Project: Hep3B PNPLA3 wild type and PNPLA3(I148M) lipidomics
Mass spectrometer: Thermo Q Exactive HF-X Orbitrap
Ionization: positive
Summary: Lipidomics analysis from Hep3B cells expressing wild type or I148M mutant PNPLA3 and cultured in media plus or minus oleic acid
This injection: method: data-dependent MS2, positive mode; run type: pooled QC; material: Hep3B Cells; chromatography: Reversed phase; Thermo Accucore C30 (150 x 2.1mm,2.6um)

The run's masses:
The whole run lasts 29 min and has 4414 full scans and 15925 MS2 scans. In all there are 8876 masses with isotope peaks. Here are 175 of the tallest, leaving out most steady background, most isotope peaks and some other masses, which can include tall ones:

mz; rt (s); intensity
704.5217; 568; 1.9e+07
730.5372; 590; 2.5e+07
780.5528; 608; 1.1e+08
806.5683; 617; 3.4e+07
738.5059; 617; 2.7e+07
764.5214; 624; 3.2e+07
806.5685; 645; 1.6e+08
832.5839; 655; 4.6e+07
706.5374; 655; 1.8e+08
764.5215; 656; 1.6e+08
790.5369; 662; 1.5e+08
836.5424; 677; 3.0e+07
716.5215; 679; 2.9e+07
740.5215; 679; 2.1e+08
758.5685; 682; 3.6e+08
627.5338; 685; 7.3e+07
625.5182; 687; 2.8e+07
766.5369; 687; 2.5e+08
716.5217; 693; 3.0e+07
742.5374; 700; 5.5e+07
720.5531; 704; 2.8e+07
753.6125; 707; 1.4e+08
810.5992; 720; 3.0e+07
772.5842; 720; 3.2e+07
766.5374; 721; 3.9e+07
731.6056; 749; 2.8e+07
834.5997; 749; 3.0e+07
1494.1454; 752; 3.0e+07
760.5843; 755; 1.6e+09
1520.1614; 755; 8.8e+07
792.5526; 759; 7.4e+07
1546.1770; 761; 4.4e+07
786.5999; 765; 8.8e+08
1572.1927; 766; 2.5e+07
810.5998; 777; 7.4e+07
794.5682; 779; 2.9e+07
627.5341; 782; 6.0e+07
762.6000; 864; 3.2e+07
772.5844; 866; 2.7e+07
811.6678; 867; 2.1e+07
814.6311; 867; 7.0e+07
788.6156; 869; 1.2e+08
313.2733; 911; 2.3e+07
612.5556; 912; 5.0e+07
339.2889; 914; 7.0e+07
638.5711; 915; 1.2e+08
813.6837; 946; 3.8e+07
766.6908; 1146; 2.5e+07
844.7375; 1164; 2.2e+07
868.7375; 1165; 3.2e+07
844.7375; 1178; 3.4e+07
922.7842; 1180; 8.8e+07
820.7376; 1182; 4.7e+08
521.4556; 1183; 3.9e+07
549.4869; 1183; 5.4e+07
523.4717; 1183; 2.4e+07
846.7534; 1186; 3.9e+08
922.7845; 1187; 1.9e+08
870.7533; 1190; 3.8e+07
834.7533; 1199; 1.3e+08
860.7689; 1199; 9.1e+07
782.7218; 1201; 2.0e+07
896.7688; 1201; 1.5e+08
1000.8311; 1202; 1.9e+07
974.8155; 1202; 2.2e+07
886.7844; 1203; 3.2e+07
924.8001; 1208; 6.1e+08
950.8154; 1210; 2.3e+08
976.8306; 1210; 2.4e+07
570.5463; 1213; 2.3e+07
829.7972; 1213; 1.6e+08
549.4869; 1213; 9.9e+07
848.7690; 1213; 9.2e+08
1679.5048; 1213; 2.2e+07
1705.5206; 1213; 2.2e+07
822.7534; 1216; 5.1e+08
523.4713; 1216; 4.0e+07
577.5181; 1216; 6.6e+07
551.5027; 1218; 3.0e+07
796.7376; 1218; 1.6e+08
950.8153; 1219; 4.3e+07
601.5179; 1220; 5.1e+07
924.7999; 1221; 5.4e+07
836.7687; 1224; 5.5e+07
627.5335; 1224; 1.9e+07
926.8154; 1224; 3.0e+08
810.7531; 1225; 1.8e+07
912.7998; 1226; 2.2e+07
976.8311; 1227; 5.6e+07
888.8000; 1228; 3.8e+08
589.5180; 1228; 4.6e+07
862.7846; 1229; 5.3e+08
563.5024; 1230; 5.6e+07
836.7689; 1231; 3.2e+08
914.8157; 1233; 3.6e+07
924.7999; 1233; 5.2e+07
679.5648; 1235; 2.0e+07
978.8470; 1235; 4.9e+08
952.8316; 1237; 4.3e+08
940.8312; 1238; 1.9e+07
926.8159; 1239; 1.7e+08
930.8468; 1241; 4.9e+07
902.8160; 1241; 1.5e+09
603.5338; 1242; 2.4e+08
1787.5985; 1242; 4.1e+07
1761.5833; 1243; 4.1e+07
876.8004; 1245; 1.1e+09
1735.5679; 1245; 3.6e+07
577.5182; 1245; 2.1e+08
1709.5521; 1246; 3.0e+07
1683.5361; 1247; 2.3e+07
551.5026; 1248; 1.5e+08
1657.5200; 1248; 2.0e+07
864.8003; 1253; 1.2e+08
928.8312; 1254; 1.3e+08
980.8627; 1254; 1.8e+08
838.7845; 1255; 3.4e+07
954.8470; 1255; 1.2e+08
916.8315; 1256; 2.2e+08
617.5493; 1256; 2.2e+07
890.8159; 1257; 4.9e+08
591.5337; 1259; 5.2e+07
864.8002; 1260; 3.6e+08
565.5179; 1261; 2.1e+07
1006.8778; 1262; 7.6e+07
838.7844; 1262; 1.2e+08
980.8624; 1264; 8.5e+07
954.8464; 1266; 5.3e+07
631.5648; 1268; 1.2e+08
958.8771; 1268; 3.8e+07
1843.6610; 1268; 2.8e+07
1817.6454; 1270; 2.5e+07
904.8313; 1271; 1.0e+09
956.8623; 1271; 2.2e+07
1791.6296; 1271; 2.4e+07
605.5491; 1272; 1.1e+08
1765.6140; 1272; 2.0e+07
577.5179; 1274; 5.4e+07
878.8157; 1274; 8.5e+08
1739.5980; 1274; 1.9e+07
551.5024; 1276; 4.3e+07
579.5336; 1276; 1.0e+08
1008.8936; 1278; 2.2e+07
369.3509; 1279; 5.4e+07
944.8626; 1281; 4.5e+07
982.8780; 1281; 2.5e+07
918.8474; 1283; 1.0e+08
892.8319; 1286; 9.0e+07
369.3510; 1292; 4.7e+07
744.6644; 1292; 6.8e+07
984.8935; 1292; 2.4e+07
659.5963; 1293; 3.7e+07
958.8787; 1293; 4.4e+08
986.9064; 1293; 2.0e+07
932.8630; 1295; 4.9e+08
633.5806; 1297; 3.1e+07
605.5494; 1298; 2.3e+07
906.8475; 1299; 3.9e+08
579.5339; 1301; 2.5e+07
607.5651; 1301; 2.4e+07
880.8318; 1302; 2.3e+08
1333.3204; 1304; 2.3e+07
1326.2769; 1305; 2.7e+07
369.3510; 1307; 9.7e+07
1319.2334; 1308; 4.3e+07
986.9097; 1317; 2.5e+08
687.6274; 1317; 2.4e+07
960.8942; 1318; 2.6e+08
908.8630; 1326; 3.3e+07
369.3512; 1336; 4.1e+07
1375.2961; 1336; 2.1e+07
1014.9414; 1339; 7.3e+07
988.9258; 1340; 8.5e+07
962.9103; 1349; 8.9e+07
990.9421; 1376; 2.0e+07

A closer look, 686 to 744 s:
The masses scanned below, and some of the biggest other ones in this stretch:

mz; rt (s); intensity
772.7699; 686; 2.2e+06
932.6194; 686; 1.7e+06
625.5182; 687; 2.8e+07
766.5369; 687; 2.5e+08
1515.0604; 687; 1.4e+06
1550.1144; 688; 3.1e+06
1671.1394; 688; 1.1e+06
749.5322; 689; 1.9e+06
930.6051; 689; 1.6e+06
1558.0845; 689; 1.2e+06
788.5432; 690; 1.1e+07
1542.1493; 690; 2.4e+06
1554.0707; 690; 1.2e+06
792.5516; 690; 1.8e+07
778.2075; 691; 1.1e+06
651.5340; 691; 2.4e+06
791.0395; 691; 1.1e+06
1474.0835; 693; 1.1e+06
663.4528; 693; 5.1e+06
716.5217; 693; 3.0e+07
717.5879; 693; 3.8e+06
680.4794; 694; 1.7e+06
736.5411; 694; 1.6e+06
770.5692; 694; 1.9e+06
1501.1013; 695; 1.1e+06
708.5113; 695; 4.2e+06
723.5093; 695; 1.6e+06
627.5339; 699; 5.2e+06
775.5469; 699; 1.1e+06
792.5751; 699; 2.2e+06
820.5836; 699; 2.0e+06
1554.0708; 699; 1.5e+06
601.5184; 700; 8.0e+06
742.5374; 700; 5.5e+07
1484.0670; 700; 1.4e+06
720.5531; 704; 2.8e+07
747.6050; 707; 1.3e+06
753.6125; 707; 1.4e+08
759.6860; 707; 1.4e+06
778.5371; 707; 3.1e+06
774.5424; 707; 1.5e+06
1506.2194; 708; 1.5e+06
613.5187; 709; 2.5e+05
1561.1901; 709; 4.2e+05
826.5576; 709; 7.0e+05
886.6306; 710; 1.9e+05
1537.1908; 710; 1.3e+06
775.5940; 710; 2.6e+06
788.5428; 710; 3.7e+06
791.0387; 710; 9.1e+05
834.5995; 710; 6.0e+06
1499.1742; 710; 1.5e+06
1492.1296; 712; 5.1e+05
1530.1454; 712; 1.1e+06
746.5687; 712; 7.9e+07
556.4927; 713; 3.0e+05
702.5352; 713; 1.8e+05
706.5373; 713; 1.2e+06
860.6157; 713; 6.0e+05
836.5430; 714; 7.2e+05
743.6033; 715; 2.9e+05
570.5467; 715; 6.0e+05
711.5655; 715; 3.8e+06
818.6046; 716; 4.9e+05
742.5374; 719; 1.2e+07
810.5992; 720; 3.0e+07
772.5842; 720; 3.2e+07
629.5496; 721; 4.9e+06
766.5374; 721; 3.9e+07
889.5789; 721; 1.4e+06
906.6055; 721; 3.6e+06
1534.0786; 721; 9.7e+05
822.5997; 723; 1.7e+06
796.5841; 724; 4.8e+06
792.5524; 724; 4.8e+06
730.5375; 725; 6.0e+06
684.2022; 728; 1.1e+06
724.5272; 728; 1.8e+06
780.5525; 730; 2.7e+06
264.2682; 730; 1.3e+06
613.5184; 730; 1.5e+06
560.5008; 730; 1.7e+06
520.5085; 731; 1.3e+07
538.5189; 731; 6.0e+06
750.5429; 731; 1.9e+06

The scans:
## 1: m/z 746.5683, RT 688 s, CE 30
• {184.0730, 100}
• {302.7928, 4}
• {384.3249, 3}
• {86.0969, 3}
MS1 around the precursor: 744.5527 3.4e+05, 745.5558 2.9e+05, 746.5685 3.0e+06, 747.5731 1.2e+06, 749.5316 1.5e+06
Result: C41H81NO8P+; most likely C41H80NO8P as [M+H]+. No structure assigned. Likely class: Glycerophospholipids.
Peak assignments: 184.0730 C5H15NO4P+

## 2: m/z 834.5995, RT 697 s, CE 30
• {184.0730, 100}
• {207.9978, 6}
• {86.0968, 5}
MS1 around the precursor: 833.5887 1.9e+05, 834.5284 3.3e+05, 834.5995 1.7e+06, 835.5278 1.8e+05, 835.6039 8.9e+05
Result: phosphatidylcholine; PC 40:6; C48H84NO8P; [M+H]+.
Peak assignments: 86.0968 C5H12N+ | 184.0730 C5H15NO4P+

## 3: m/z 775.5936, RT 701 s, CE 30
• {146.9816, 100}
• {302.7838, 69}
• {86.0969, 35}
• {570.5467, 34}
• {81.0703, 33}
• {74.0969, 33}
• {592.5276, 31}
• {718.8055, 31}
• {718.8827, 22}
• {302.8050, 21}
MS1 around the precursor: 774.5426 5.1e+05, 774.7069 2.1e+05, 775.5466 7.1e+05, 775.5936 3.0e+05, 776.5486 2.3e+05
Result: Ion formula C42H84N2O8P+; adduct and structure open. This ion alone may not settle the call. The spectrum may be mixed.

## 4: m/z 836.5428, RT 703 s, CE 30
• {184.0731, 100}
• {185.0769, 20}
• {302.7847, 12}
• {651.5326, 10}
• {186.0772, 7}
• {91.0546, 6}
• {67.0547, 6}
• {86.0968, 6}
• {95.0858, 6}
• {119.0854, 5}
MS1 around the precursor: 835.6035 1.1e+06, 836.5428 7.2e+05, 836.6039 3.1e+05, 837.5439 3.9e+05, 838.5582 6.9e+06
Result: C46H79NO10P+; most likely C46H78NO10P as [M+H]+. No structure assigned. Likely class: Glycerophospholipids.
Peak assignments: 67.0547 C5H7+ | 86.0968 C5H12N+ | 91.0546 C7H7+ | 95.0858 C7H11+ | 119.0854 C9H11+ | 184.0731 C5H15NO4P+

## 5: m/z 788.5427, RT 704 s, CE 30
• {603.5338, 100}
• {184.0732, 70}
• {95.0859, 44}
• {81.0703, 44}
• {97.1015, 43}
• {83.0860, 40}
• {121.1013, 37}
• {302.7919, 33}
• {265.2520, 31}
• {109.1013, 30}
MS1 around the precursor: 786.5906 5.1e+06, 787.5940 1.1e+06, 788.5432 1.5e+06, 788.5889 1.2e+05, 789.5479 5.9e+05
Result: Fragments are those of a phosphatidylserine. Mass fits PS 36:2, C42H78NO10P, as [M+H]+.
Peak assignments: 81.0703 C6H9+ | 83.0860 C6H11+ | 95.0859 C7H11+ | 97.1015 C7H13+ | 109.1013 C8H13+ | 121.1013 C9H13+

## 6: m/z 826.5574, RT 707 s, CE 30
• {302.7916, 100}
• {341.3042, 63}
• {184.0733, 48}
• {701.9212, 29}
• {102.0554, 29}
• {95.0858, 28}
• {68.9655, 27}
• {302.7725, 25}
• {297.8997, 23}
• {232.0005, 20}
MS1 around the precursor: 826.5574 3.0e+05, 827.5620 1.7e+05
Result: Best ion formula, uncertain: C45H81NO10P+. The call may need more than this one scan.

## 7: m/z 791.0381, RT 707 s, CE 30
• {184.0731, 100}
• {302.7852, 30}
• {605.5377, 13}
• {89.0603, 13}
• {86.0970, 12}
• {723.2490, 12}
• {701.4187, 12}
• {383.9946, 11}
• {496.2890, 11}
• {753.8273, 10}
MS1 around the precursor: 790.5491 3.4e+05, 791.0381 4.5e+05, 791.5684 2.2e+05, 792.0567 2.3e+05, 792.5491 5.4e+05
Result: Unknown.

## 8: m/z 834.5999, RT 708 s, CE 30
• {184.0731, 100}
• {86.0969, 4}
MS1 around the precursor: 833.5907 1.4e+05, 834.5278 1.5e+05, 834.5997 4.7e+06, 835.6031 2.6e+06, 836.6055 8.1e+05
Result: PC 40:6, C48H84NO8P, [M+H]+; phosphatidylcholine by its class-specific fragments.
Peak assignments: 86.0969 C5H12N+ | 184.0731 C5H15NO4P+

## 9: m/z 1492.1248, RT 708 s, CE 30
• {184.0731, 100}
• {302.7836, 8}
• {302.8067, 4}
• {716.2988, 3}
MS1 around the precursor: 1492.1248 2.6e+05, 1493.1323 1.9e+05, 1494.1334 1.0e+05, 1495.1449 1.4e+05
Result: This mass peaks at the same time as that of scan 1, and together they fit one molecule, C41H80NO8P, as [M+H]+ there and [2M+H]+ here. Likely the lipid PC 33:1 (C41H80NO8P, [2M+H]+). This ion alone may not settle the call.
Peak assignments: 184.0731 C5H15NO4P+

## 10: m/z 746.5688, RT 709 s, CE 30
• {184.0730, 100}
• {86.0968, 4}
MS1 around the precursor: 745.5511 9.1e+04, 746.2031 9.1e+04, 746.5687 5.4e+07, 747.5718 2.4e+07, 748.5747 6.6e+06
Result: Elutes with scan 9, and together they fit one molecule, C41H80NO8P, as [2M+H]+ there and [M+H]+ here. That would make the ion C41H81NO8P+.
Peak assignments: 86.0968 C5H12N+ | 184.0730 C5H15NO4P+

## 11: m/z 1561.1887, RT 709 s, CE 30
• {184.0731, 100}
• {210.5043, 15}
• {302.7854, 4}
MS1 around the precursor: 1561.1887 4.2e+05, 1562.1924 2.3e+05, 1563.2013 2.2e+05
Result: Best ion formula, uncertain: C86H168N3O16P2+.

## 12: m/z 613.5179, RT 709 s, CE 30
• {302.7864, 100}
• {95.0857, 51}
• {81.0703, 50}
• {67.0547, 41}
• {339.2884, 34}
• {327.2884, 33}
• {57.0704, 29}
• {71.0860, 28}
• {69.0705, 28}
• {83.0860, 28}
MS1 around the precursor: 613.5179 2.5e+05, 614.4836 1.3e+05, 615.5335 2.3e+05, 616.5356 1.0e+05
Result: Best ion formula, uncertain: C40H69O4+.
Peak assignments: 57.0704 C4H9+ | 67.0547 C5H7+ | 69.0705 C5H9+ | 71.0860 C5H11+ | 81.0703 C6H9+ | 83.0860 C6H11+ | 95.0857 C7H11+

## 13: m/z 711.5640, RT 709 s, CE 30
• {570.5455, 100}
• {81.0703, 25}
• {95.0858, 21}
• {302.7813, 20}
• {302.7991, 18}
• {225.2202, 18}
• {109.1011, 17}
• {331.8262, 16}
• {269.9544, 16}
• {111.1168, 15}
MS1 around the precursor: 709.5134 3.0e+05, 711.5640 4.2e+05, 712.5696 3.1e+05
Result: Not annotated.

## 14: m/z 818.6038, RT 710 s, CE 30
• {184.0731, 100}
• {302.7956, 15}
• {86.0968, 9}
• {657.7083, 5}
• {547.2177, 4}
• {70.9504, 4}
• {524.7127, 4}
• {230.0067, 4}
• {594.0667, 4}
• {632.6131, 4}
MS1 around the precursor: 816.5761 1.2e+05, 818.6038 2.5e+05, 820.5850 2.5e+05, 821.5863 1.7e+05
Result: Lipid: PC O-40:7 (C48H84NO7P, [M+H]+). Only the total of carbons and double bonds is known.
Peak assignments: 86.0968 C5H12N+ | 184.0731 C5H15NO4P+

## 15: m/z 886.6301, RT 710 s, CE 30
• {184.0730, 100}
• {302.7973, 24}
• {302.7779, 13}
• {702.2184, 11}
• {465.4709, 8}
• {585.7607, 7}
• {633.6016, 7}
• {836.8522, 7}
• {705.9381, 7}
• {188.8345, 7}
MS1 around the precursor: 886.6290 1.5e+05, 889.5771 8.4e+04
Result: phosphatidylcholine; PC 44:8; C52H88NO8P; [M+H]+. Sum composition; the individual chains are not resolved.
Peak assignments: 184.0730 C5H15NO4P+

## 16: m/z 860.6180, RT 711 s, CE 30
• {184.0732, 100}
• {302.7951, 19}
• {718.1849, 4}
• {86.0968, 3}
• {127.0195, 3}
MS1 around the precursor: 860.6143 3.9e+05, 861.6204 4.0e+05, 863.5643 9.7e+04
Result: phosphatidylcholine; PC 42:7; C50H86NO8P; [M+H]+.
Peak assignments: 184.0732 C5H15NO4P+

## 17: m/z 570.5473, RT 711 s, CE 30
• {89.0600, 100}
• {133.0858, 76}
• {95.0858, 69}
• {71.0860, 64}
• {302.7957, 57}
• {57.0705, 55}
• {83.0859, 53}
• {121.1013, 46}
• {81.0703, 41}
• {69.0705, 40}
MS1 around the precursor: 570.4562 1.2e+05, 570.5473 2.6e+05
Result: No confident match or formula.

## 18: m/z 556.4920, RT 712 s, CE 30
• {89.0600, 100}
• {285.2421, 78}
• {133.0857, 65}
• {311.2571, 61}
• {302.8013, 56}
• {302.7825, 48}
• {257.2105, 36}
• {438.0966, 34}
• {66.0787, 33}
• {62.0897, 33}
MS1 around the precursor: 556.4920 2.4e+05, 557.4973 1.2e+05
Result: No confident match or formula.

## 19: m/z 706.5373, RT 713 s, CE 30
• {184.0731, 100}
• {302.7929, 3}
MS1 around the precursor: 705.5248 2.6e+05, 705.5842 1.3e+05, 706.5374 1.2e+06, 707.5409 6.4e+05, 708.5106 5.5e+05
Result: PC 30:0, C38H76NO8P, [M+H]+; phosphatidylcholine by its class-specific fragments.
Peak assignments: 184.0731 C5H15NO4P+

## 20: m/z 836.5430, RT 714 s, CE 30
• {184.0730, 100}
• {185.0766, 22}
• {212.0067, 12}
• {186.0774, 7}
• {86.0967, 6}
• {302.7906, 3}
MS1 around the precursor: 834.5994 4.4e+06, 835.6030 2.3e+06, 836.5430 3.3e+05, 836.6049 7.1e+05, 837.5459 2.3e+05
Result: C46H79NO10P+; most likely C46H78NO10P as [M+H]+. No structure assigned. Likely class: Glycerophospholipids. The spectrum may be mixed.
Peak assignments: 86.0967 C5H12N+ | 184.0730 C5H15NO4P+

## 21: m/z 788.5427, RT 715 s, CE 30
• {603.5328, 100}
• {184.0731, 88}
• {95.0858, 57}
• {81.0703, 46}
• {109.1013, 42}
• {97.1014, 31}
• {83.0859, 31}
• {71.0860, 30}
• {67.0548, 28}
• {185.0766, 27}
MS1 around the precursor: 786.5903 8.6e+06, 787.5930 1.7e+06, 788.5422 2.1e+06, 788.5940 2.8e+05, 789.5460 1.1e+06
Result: Level 3: PS 36:2 | C42H78NO10P | [M+H]+. Only the total of carbons and double bonds is known.
Peak assignments: 67.0548 C5H7+ | 71.0860 C5H11+ | 81.0703 C6H9+ | 83.0859 C6H11+ | 95.0858 C7H11+ | 97.1014 C7H13+ | 109.1013 C8H13+

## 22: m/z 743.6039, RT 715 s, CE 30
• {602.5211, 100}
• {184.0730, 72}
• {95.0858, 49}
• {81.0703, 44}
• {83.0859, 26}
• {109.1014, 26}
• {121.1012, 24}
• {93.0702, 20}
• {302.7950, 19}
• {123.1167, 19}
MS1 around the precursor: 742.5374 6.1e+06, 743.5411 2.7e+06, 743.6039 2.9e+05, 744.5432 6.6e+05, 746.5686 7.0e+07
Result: Likely the lipid SM 37:2;O2 (C42H83N2O6P, [M+H]+). The spectrum may be mixed.
Peak assignments: 81.0703 C6H9+ | 83.0859 C6H11+ | 93.0702 C7H9+ | 95.0858 C7H11+ | 109.1014 C8H13+ | 121.1012 C9H13+ | 123.1167 C9H15+ | 184.0730 C5H15NO4P+

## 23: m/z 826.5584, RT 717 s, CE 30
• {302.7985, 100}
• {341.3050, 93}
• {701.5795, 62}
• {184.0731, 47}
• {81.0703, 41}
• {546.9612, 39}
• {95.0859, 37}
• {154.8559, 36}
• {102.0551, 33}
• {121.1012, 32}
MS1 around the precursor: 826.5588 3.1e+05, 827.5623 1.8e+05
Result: Best ion formula, uncertain: C45H81NO10P+. The call may need more than this one scan.

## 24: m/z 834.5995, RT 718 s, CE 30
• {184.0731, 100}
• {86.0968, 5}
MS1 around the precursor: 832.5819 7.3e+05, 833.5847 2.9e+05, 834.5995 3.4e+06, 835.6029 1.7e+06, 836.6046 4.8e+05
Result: C48H85NO8P+; most likely C48H84NO8P as [M+H]+. No structure assigned. Likely class: Glycerophospholipids.
Peak assignments: 86.0968 C5H12N+ | 184.0731 C5H15NO4P+

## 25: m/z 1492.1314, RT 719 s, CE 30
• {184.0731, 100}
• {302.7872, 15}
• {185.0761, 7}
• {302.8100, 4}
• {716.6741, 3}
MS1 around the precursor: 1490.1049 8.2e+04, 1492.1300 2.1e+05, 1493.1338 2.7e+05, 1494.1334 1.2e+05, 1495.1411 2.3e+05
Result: This mass peaks at the same time as that of scan 1, and together they fit one molecule, C41H80NO8P, as [M+H]+ there and [2M+H]+ here. Likely the lipid PC 33:1 (C41H80NO8P, [2M+H]+). This ion alone may not settle the call.
Peak assignments: 184.0731 C5H15NO4P+

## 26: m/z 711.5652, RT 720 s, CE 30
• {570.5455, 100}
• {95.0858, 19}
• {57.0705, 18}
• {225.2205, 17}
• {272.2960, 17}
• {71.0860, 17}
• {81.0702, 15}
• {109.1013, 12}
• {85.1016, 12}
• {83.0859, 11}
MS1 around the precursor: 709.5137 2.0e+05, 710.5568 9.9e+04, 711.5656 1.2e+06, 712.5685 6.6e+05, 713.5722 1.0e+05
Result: Ranked ion formulas (unconfirmed): C44H75N2O5+ 0.19.

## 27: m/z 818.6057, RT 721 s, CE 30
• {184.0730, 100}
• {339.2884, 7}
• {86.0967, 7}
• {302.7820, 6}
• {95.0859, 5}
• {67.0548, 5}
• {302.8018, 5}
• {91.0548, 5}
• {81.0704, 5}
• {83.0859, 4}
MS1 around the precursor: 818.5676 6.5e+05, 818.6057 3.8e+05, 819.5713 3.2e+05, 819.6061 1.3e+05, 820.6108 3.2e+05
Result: C48H85NO7P+; most likely C48H84NO7P as [M+H]+. No structure assigned. Likely class: Glycerophospholipids. The spectrum may be mixed.
Peak assignments: 67.0548 C5H7+ | 81.0704 C6H9+ | 83.0859 C6H11+ | 86.0967 C5H12N+ | 91.0548 C7H7+ | 95.0859 C7H11+ | 184.0730 C5H15NO4P+

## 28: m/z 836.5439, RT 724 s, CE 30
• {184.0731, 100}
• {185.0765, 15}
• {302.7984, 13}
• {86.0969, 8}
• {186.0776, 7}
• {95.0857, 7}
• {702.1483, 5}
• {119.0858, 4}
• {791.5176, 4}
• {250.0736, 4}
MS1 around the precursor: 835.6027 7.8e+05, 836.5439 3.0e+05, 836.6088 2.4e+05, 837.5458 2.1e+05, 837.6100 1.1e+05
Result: Unknown.

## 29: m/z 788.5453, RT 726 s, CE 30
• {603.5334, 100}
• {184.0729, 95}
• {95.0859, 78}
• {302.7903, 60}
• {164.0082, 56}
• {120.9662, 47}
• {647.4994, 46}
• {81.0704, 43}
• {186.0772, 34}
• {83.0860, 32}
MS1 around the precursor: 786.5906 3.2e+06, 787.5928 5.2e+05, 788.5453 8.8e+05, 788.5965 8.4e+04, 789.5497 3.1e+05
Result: Fragments are those of a phosphatidylserine. Mass fits PS 36:2, C42H78NO10P, as [M+H]+. Only the total of carbons and double bonds is known.
Peak assignments: 81.0704 C6H9+ | 83.0860 C6H11+ | 95.0859 C7H11+ | 186.0772 C8H12NO4+

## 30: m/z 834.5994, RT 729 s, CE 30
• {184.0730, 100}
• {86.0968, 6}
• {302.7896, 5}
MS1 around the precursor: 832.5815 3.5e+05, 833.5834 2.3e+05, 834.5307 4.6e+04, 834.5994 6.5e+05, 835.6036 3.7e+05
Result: phosphatidylcholine; PC 40:6; C48H84NO8P; [M+H]+. Sum composition; the individual chains are not resolved.
Peak assignments: 86.0968 C5H12N+ | 184.0730 C5H15NO4P+

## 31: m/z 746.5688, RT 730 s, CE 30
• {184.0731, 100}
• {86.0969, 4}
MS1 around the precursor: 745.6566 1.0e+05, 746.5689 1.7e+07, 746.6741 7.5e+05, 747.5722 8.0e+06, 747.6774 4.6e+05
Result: This mass peaks at the same time as that of scan 9, and the two masses fit one molecule, C41H80NO8P, as [2M+H]+ there and [M+H]+ here. So this ion is probably C41H81NO8P+.
Peak assignments: 184.0731 C5H15NO4P+

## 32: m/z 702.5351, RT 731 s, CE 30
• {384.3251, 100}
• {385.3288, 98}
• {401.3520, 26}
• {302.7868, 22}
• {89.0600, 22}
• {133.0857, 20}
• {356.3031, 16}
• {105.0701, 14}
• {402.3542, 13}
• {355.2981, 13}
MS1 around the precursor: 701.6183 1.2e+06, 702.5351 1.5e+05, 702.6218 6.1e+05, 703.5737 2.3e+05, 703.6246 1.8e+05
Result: Unknown. The spectrum may be mixed.

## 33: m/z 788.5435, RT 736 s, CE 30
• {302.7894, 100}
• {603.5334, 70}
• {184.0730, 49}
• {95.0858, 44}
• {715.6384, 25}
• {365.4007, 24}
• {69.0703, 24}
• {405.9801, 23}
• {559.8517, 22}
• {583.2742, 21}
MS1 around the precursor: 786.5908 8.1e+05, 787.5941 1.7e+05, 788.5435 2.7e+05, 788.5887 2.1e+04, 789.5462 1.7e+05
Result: phosphatidylserine; PS 36:2; C42H78NO10P; [M+H]+.
Peak assignments: 69.0703 C5H9+ | 95.0858 C7H11+

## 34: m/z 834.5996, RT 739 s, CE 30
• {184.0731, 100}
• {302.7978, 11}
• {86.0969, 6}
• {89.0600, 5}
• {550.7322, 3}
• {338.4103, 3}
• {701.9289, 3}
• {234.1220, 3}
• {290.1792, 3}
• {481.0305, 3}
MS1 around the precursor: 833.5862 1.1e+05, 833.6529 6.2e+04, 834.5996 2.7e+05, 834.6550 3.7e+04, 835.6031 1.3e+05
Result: Lipid: PC 40:6 (C48H84NO8P, [M+H]+).
Peak assignments: 86.0969 C5H12N+ | 184.0731 C5H15NO4P+

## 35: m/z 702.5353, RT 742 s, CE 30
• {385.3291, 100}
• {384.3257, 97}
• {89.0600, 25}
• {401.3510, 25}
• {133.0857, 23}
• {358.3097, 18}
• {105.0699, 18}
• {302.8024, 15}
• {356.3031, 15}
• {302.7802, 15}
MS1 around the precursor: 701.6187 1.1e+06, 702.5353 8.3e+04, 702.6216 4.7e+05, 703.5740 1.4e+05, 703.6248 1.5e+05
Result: No annotation. The spectrum may be mixed.

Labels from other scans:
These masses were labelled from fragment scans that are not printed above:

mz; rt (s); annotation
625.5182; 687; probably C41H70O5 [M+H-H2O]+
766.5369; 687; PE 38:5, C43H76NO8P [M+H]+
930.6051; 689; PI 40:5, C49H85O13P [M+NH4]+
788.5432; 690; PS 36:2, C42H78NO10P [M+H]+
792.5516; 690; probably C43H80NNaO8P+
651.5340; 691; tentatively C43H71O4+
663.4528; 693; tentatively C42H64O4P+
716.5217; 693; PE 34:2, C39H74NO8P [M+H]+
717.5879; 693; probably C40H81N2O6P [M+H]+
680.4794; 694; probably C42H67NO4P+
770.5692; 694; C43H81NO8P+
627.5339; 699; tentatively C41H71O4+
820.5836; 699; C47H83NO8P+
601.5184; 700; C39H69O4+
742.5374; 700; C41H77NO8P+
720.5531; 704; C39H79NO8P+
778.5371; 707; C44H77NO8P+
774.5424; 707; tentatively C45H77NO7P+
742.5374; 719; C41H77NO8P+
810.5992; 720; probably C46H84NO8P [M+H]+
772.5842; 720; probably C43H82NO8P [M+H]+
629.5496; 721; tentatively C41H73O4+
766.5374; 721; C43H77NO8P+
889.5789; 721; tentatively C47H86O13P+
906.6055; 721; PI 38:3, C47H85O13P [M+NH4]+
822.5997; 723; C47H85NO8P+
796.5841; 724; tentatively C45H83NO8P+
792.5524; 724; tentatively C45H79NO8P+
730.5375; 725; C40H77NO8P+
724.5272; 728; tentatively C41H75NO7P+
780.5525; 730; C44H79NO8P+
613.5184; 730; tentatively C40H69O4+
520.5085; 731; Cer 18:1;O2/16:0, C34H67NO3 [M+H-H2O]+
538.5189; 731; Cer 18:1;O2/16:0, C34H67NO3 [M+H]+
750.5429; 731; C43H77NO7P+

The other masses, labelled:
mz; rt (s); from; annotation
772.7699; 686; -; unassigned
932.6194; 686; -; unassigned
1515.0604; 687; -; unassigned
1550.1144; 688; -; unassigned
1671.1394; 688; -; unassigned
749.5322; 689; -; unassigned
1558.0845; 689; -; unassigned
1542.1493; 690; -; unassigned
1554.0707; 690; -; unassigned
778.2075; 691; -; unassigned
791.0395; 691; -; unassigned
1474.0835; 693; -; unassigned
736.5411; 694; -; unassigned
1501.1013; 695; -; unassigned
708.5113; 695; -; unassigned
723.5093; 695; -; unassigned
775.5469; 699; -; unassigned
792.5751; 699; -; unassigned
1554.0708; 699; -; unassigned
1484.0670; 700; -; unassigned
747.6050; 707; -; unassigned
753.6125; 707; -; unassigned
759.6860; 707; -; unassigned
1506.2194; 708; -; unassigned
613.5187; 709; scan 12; tentatively C40H69O4+
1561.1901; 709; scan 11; tentatively C86H168N3O16P2+
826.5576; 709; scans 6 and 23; tentatively C45H81NO10P+
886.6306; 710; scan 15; PC 44:8, C52H88NO8P [M+H]+
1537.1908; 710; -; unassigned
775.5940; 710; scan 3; probably C42H84N2O8P+ (the spectrum may be mixed)
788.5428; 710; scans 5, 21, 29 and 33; PS 36:2, C42H78NO10P [M+H]+
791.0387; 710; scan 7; unassigned
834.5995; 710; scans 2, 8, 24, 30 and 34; PC 40:6, C48H84NO8P [M+H]+
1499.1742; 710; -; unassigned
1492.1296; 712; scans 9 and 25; likely PC 33:1, C41H80NO8P [2M+H]+
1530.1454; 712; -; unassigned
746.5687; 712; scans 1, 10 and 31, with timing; probably [M+H]+ of the molecule that gives 1492.1296 (likely PC 33:1)
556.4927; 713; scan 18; unassigned
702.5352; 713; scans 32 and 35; unassigned
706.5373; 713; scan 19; PC 30:0, C38H76NO8P [M+H]+
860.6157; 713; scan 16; PC 42:7, C50H86NO8P [M+H]+
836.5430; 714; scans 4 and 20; probably C46H78NO10P [M+H]+
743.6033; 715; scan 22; likely SM 37:2;O2, C42H83N2O6P [M+H]+ (the spectrum may be mixed)
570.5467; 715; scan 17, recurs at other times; unassigned (perhaps background, or a peak's tail)
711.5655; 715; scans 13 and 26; unassigned
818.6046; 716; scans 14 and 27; PC O-40:7, C48H84NO7P [M+H]+
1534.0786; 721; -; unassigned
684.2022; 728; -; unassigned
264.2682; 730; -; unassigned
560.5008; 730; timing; probably [M+Na]+ of the molecule that gives 538.5189 (Cer 18:1;O2/16:0)

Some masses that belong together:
- At 712 s, 2 masses probably come from one molecule, likely PC 33:1 (C41H80NO8P): 1492.1296 [2M+H]+ and 746.5687 [M+H]+.
- At 731 s, 2 masses probably come from one molecule, Cer 18:1;O2/16:0 (C34H67NO3): 538.5189 [M+H]+ and 560.5008 [M+Na]+.